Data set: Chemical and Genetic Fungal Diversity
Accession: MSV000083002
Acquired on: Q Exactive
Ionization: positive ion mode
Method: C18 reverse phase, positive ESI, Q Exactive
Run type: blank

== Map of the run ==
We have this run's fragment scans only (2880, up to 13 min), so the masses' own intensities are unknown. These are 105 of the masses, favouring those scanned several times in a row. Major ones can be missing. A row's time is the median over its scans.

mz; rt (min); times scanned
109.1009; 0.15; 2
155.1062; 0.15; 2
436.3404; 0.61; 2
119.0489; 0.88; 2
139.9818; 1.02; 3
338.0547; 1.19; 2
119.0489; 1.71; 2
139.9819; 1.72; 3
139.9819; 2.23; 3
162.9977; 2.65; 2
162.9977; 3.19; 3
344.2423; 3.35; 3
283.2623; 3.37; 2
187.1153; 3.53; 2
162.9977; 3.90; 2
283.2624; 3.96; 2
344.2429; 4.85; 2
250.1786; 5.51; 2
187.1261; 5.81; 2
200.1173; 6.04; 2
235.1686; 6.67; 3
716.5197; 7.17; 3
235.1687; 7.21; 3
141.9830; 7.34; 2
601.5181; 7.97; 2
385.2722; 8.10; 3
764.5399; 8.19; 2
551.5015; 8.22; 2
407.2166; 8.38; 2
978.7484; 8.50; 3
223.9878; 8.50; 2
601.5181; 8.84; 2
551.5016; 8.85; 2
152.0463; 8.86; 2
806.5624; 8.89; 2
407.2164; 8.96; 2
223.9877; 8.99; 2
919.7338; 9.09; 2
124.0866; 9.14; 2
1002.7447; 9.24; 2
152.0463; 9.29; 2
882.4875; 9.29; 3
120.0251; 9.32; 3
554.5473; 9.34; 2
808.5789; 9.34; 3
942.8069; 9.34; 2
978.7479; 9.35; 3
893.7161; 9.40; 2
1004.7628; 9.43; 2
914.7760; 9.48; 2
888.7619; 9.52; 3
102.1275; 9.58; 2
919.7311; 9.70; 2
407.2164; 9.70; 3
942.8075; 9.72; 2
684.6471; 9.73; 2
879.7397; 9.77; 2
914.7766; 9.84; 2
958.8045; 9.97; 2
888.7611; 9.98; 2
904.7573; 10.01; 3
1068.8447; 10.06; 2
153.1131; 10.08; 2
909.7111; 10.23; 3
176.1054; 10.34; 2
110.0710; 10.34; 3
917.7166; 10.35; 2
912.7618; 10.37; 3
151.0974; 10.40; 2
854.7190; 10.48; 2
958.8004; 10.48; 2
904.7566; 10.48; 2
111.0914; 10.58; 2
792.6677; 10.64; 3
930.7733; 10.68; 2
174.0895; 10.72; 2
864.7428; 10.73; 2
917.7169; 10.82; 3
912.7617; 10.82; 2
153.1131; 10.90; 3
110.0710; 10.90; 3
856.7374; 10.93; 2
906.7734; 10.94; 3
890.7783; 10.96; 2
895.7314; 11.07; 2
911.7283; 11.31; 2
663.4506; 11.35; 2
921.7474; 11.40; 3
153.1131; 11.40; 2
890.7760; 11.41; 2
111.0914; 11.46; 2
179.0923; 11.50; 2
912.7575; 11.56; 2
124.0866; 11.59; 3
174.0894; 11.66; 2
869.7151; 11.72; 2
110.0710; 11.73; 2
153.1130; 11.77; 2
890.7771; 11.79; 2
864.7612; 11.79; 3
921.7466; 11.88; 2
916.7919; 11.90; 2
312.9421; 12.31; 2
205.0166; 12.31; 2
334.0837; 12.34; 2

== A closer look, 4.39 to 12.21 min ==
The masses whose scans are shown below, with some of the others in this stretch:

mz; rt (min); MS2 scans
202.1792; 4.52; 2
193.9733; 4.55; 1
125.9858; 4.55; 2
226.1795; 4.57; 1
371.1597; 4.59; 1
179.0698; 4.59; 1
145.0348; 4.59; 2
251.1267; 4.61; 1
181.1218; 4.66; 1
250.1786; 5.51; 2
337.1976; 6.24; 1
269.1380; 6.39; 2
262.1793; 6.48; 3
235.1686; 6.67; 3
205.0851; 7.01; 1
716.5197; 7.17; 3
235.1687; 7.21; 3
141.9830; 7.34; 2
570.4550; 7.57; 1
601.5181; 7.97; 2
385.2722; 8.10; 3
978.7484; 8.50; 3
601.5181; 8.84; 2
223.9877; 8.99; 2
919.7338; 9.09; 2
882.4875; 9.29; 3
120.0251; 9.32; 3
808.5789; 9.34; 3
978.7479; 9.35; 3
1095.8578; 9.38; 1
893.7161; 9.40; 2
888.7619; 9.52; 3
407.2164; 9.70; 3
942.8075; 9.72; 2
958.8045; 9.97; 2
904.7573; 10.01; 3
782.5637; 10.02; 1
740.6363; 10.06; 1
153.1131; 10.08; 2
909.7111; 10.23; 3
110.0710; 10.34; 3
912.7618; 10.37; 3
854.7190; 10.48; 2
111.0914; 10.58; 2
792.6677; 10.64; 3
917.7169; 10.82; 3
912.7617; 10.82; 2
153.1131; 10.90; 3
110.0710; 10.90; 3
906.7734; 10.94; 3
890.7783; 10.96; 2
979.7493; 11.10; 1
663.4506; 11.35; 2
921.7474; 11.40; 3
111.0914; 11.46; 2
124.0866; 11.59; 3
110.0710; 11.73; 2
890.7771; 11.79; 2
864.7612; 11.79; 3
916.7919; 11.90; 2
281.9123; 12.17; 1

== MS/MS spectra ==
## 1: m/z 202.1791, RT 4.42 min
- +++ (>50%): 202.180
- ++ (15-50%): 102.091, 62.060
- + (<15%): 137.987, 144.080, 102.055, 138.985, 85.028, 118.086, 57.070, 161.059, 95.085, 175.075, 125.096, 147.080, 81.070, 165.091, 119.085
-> Ion formula probably C11H24NO2+.
Peak formulas, by exact mass: 57.070 C4H9+; 62.060 C2H8NO+; 81.070 C6H9+; 85.028 C4H5O2+; 95.085 C7H11+; 102.055 C4H8NO2+; 102.091 C5H12NO+; 118.086 C5H12NO2+ (C6H12 lost); 125.096 C8H13O+; 202.180 C11H24NO2+ precursor

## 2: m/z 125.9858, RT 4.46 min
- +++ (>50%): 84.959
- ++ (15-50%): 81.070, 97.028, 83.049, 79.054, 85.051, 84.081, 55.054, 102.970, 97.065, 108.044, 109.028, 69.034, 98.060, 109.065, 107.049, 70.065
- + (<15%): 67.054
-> No confident match or formula.

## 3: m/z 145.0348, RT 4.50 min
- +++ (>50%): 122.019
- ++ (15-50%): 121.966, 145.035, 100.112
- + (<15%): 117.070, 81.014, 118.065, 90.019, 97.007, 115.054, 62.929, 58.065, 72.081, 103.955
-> No annotation.

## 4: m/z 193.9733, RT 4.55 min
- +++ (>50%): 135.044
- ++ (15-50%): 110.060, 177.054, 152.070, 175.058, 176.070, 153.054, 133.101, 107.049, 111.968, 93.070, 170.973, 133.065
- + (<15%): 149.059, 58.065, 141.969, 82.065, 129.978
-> No confident match or formula.

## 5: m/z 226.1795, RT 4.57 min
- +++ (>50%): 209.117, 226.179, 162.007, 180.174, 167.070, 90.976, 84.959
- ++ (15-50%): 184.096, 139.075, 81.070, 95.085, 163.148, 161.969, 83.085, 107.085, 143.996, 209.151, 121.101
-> Ion formula C13H24NO2+; adduct and structure open. This scan alone may not settle the call.

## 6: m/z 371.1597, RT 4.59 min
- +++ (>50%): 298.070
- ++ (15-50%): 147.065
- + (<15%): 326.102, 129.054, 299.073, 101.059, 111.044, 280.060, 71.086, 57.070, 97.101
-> Ion formula probably C20H23N2O5+. This scan alone may not settle the call.
Peak formulas, by exact mass: 101.059 C5H9O2+; 111.044 C6H7O2+; 129.054 C6H9O3+; 147.065 C6H11O4+; 298.070 C16H12NO5+ (C4H11N lost); 326.102 C18H16NO5+ (C2H7N lost)

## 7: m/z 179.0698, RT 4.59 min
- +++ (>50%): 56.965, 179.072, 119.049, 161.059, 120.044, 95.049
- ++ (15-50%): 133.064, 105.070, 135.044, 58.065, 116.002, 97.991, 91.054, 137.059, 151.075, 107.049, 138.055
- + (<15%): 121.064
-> Neutral losses: H2O to 161.059, CH2O2 to 133.064, C2H4O2 to 119.049, C2H2O3 to 105.070. By mass alone: 151.075 C9H11O2+, 138.055 C7H8NO2+, 137.059 C8H9O2+, 121.064 C8H9O+, 107.049 C7H7O+, 105.070 C8H9+, 95.049 C6H7O+, 91.054 C7H7+, 58.065 C3H8N+. Often a marker: 91.054 (benzyl or tropylium); isomers are possible.

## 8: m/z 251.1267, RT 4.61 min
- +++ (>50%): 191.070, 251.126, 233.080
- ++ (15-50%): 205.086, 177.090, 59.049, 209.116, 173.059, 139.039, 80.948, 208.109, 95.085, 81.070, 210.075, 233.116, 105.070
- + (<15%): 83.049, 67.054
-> C14H19O4+; most likely C14H18O4 as [M+H]+. No structure assigned.
Peak formulas, by exact mass: 59.049 C3H7O+; 67.054 C5H7+; 81.070 C6H9+; 83.049 C5H7O+; 95.085 C7H11+; 105.070 C8H9+; 139.039 C7H7O3+; 173.059 C11H9O2+; 177.090 C11H13O2+ (C3H6O2 lost); 191.070 C11H11O3+ (C3H8O lost); 205.086 C12H13O3+ (C2H6O lost); 208.109 C12H16O3+•; 209.116 C12H17O3+ (C2H2O lost); 233.116 C14H17O3+ (H2O lost); 251.126 C14H19O4+ precursor

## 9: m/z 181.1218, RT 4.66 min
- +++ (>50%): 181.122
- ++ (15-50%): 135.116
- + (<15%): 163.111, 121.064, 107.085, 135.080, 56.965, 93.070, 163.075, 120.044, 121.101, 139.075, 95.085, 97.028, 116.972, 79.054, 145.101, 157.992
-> C11H17O2+; most likely C11H16O2 as [M+H]+. No structure assigned.
Chance of each structure for C11H16O2 [M+H]+: Dihydroactinidiolide, CC1(C)CCCC2(C)OC(=O)C=C12: 48%; 2-methyl-6-oxo-5-propan-2-ylcyclohexene-1-carbaldehyde, CC1=C(C=O)C(=O)C(C(C)C)CC1: 3%; other: 49%
Peak formulas, by exact mass: 79.054 C6H7+; 93.070 C7H9+ (C4H8O2 lost); 95.085 C7H11+ (C4H6O2 lost); 97.028 C5H5O2+ (C6H12 lost); 107.085 C8H11+ (C3H6O2 lost); 121.064 C8H9O+ (C3H8O lost); 121.101 C9H13+ (C2H4O2 lost); 135.080 C9H11O+ (C2H6O lost); 135.116 C10H15+ (CH2O2 lost); 139.075 C8H11O2+ (C3H6 lost); 145.101 C11H13+ (2 H2O lost); 163.111 C11H15O+ (H2O lost); 181.122 C11H17O2+ precursor

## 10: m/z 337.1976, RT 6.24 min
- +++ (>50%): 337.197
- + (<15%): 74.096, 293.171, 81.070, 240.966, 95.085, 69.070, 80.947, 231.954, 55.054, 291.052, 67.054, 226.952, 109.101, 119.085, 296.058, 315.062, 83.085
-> Likely C1CN(c2nc(N3CCOCC3)nc(N3CCOCC3)n2)CCO1 (C15H24N6O3, [M+H]+). This scan alone may not settle the call.
Chance of each structure for C15H24N6O3 [M+H]+: C1CN(c2nc(N3CCOCC3)nc(N3CCOCC3)n2)CCO1: 71%; other: 29%
Peak formulas, by exact mass: 55.054 C4H7+; 67.054 C5H7+; 69.070 C5H9+; 74.096 C4H12N+; 81.070 C6H9+; 83.085 C6H11+; 95.085 C7H11+; 109.101 C8H13+; 119.085 C9H11+; 293.171 C13H21N6O2+ (C2H4O lost); 337.197 C15H25N6O3+ precursor

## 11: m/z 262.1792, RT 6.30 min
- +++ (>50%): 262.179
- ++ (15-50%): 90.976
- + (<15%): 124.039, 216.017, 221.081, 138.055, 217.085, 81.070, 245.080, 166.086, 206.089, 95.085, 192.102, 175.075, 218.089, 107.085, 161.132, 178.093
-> Ion formula C16H24NO2+; adduct and structure open. This scan alone may not settle the call.

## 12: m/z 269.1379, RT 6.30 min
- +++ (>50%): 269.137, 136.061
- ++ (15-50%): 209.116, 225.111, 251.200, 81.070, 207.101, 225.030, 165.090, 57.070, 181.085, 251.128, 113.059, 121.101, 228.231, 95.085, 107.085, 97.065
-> Neutral losses: H2O to 251.128, C2H4O2 to 209.116, C6H10O5 to 107.085. By mass alone: 121.101 C9H13+, 113.059 C6H9O2+, 107.085 C8H11+, 97.065 C6H9O+, 95.085 C7H11+, 81.070 C6H9+, 57.070 C4H9+.

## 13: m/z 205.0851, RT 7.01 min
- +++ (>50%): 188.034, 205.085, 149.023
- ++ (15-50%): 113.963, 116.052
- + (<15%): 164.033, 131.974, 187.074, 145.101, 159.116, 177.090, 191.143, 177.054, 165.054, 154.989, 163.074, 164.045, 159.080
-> Ion formula probably C12H13O3+.

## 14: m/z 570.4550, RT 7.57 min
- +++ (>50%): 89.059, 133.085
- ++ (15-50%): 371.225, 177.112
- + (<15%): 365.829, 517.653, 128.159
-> C29H64NO9+; most likely C29H60O9 as [M+NH4]+. No structure assigned.
Chance of each structure for C29H60O9 [M+NH4]+: CCCCCCCCCCCC(C)OCCOCCOCCOCCOCCOCCOCCOCCO: 26%; CCCCCCCCCCCCCOCCOCCOCCOCCOCCOCCOCCOCCO: 14%; CCCCCCCCCCC(CC)OCCOCCOCCOCCOCCOCCOCCOCCO (in silico): 4%; CCCCCCC(CCCCCC)OCCOCCOCCOCCOCCOCCOCCOCCO (in silico): 3%; other: 53%
Peak formulas, by exact mass: 89.059 C4H9O2+; 133.085 C6H13O3+; 177.112 C8H17O4+; 371.225 C16H35O9+

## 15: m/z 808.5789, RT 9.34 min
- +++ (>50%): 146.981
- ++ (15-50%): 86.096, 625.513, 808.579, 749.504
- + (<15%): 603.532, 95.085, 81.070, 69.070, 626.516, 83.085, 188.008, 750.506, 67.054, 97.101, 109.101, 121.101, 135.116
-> Ion formula C44H84NNaO8P+; adduct and structure open.
Peak formulas, by exact mass: 67.054 C5H7+; 69.070 C5H9+; 81.070 C6H9+; 83.085 C6H11+; 86.096 C5H12N+; 95.085 C7H11+; 97.101 C7H13+; 109.101 C8H13+; 121.101 C9H13+; 135.116 C10H15+; 146.981 C2H5NaO4P+; 188.008 C4H8NNaO4P+; 808.579 C44H84NNaO8P+ precursor

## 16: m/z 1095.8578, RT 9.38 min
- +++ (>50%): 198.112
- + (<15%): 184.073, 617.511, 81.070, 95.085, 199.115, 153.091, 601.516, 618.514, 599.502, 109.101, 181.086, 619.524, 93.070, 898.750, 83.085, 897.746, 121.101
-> By mass alone: 153.091 C9H13O2+, 109.101 C8H13+, 95.085 C7H11+, 81.070 C6H9+.

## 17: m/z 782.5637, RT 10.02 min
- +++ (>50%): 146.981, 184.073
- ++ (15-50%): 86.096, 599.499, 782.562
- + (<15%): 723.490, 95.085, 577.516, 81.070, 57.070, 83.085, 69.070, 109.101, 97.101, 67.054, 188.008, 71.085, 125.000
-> C42H82NNaO8P+; most likely C42H82NO8P as [M+Na]+. No structure assigned.
Peak formulas, by exact mass: 57.070 C4H9+; 67.054 C5H7+; 69.070 C5H9+; 71.085 C5H11+; 81.070 C6H9+; 83.085 C6H11+; 86.096 C5H12N+; 95.085 C7H11+; 97.101 C7H13+; 109.101 C8H13+; 146.981 C2H5NaO4P+; 188.008 C4H8NNaO4P+; 599.499 C37H68NaO4+; 723.490 C39H73NaO8P+ (C3H9N lost); 782.562 C42H82NNaO8P+ precursor

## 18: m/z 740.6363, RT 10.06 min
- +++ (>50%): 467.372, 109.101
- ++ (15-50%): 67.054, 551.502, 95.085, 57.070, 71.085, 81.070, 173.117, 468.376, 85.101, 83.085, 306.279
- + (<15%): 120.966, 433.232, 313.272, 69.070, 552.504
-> Ion formula probably C44H86NO7+.
Peak formulas, by exact mass: 57.070 C4H9+; 67.054 C5H7+; 69.070 C5H9+; 71.085 C5H11+; 81.070 C6H9+; 83.085 C6H11+; 85.101 C6H13+; 95.085 C7H11+; 109.101 C8H13+; 173.117 C9H17O3+; 306.279 C20H36NO+; 313.272 C19H37O3+; 467.372 C28H51O5+; 551.502 C35H67O4+

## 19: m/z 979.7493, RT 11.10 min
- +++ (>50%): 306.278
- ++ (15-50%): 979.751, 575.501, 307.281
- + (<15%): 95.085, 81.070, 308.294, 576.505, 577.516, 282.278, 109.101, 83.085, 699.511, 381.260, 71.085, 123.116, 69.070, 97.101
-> By mass alone: 109.101 C8H13+, 95.085 C7H11+, 83.085 C6H11+, 81.070 C6H9+.

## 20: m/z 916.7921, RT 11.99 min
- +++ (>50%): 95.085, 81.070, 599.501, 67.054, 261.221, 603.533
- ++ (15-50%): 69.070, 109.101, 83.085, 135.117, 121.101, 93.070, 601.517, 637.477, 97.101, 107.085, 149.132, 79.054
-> Ion formula C57H106NO7+; adduct and structure open.
Peak formulas, by exact mass: 67.054 C5H7+; 69.070 C5H9+; 79.054 C6H7+; 81.070 C6H9+; 83.085 C6H11+; 93.070 C7H9+; 95.085 C7H11+; 97.101 C7H13+; 107.085 C8H11+; 109.101 C8H13+; 121.101 C9H13+; 135.117 C10H15+; 149.132 C11H17+; 261.221 C18H29O+; 599.501 C39H67O4+; 601.517 C39H69O4+; 603.533 C39H71O4+

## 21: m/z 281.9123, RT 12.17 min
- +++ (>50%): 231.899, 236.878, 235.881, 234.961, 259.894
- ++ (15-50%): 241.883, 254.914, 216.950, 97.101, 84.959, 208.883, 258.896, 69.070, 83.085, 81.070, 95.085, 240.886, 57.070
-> By mass alone: 81.070 C6H9+, 69.070 C5H9+, 57.070 C4H9+.

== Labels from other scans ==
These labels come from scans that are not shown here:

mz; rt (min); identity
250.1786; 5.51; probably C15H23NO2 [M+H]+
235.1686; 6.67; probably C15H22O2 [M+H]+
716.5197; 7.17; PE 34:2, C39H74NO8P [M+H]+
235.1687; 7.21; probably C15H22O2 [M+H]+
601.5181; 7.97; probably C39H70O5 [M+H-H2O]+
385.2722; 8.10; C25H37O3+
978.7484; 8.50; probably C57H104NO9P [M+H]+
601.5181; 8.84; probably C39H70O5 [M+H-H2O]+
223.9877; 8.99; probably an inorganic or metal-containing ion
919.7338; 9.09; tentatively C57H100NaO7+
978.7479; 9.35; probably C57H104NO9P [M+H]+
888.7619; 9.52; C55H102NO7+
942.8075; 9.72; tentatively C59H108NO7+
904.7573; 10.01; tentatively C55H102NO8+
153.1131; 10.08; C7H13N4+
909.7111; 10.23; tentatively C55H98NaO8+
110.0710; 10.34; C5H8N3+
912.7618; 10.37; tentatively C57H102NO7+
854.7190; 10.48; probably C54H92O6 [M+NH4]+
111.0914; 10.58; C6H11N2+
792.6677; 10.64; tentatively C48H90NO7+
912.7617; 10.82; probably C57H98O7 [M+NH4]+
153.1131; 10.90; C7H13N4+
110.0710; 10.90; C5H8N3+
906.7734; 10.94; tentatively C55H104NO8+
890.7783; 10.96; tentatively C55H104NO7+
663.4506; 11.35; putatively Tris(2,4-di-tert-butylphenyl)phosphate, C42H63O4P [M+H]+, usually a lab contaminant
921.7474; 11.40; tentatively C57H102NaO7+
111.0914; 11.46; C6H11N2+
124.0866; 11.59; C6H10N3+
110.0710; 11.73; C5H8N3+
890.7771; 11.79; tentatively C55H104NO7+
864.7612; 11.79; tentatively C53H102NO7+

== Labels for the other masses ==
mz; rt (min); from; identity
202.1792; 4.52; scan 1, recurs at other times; tentatively C11H24NO2+ (perhaps background, or a peak's tail)
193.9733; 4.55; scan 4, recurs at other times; unknown (perhaps background, or a peak's tail)
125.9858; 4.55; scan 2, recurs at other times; unknown (perhaps background, or a peak's tail)
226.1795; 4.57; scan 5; probably C13H24NO2+
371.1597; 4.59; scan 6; tentatively C20H23N2O5+
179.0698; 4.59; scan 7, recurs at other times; unknown (perhaps background, or a peak's tail)
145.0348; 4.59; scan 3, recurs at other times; unknown (perhaps background, or a peak's tail)
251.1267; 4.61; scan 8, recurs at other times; probably C14H18O4 [M+H]+ (perhaps background, or a peak's tail)
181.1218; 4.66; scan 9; probably C11H16O2 [M+H]+
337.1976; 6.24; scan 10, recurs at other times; likely C1CN(c2nc(N3CCOCC3)nc(N3CCOCC3)n2)CCO1, C15H24N6O3 [M+H]+, usually a lab contaminant (perhaps background, or a peak's tail)
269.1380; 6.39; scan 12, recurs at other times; unknown (perhaps background, or a peak's tail)
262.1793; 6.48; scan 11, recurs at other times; probably C16H24NO2+ (perhaps background, or a peak's tail)
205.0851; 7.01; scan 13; tentatively C12H13O3+
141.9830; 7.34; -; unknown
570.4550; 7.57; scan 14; probably C29H60O9 [M+NH4]+
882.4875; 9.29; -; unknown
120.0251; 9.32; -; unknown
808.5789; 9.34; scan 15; C44H84NNaO8P+
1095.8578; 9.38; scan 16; unknown
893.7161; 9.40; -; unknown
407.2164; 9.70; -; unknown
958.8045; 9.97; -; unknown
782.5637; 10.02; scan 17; probably C42H82NO8P [M+Na]+
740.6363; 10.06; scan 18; tentatively C44H86NO7+
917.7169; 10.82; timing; probably [M+Na]+ of the molecule that gives 912.7617 (C57H98O7)
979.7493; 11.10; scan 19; unknown
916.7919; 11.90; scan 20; C57H106NO7+
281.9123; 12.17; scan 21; unknown

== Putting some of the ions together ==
- At 10.82 min, 2 masses probably come from one molecule, C57H98O7: 912.7617 [M+NH4]+ and 917.7169 [M+Na]+.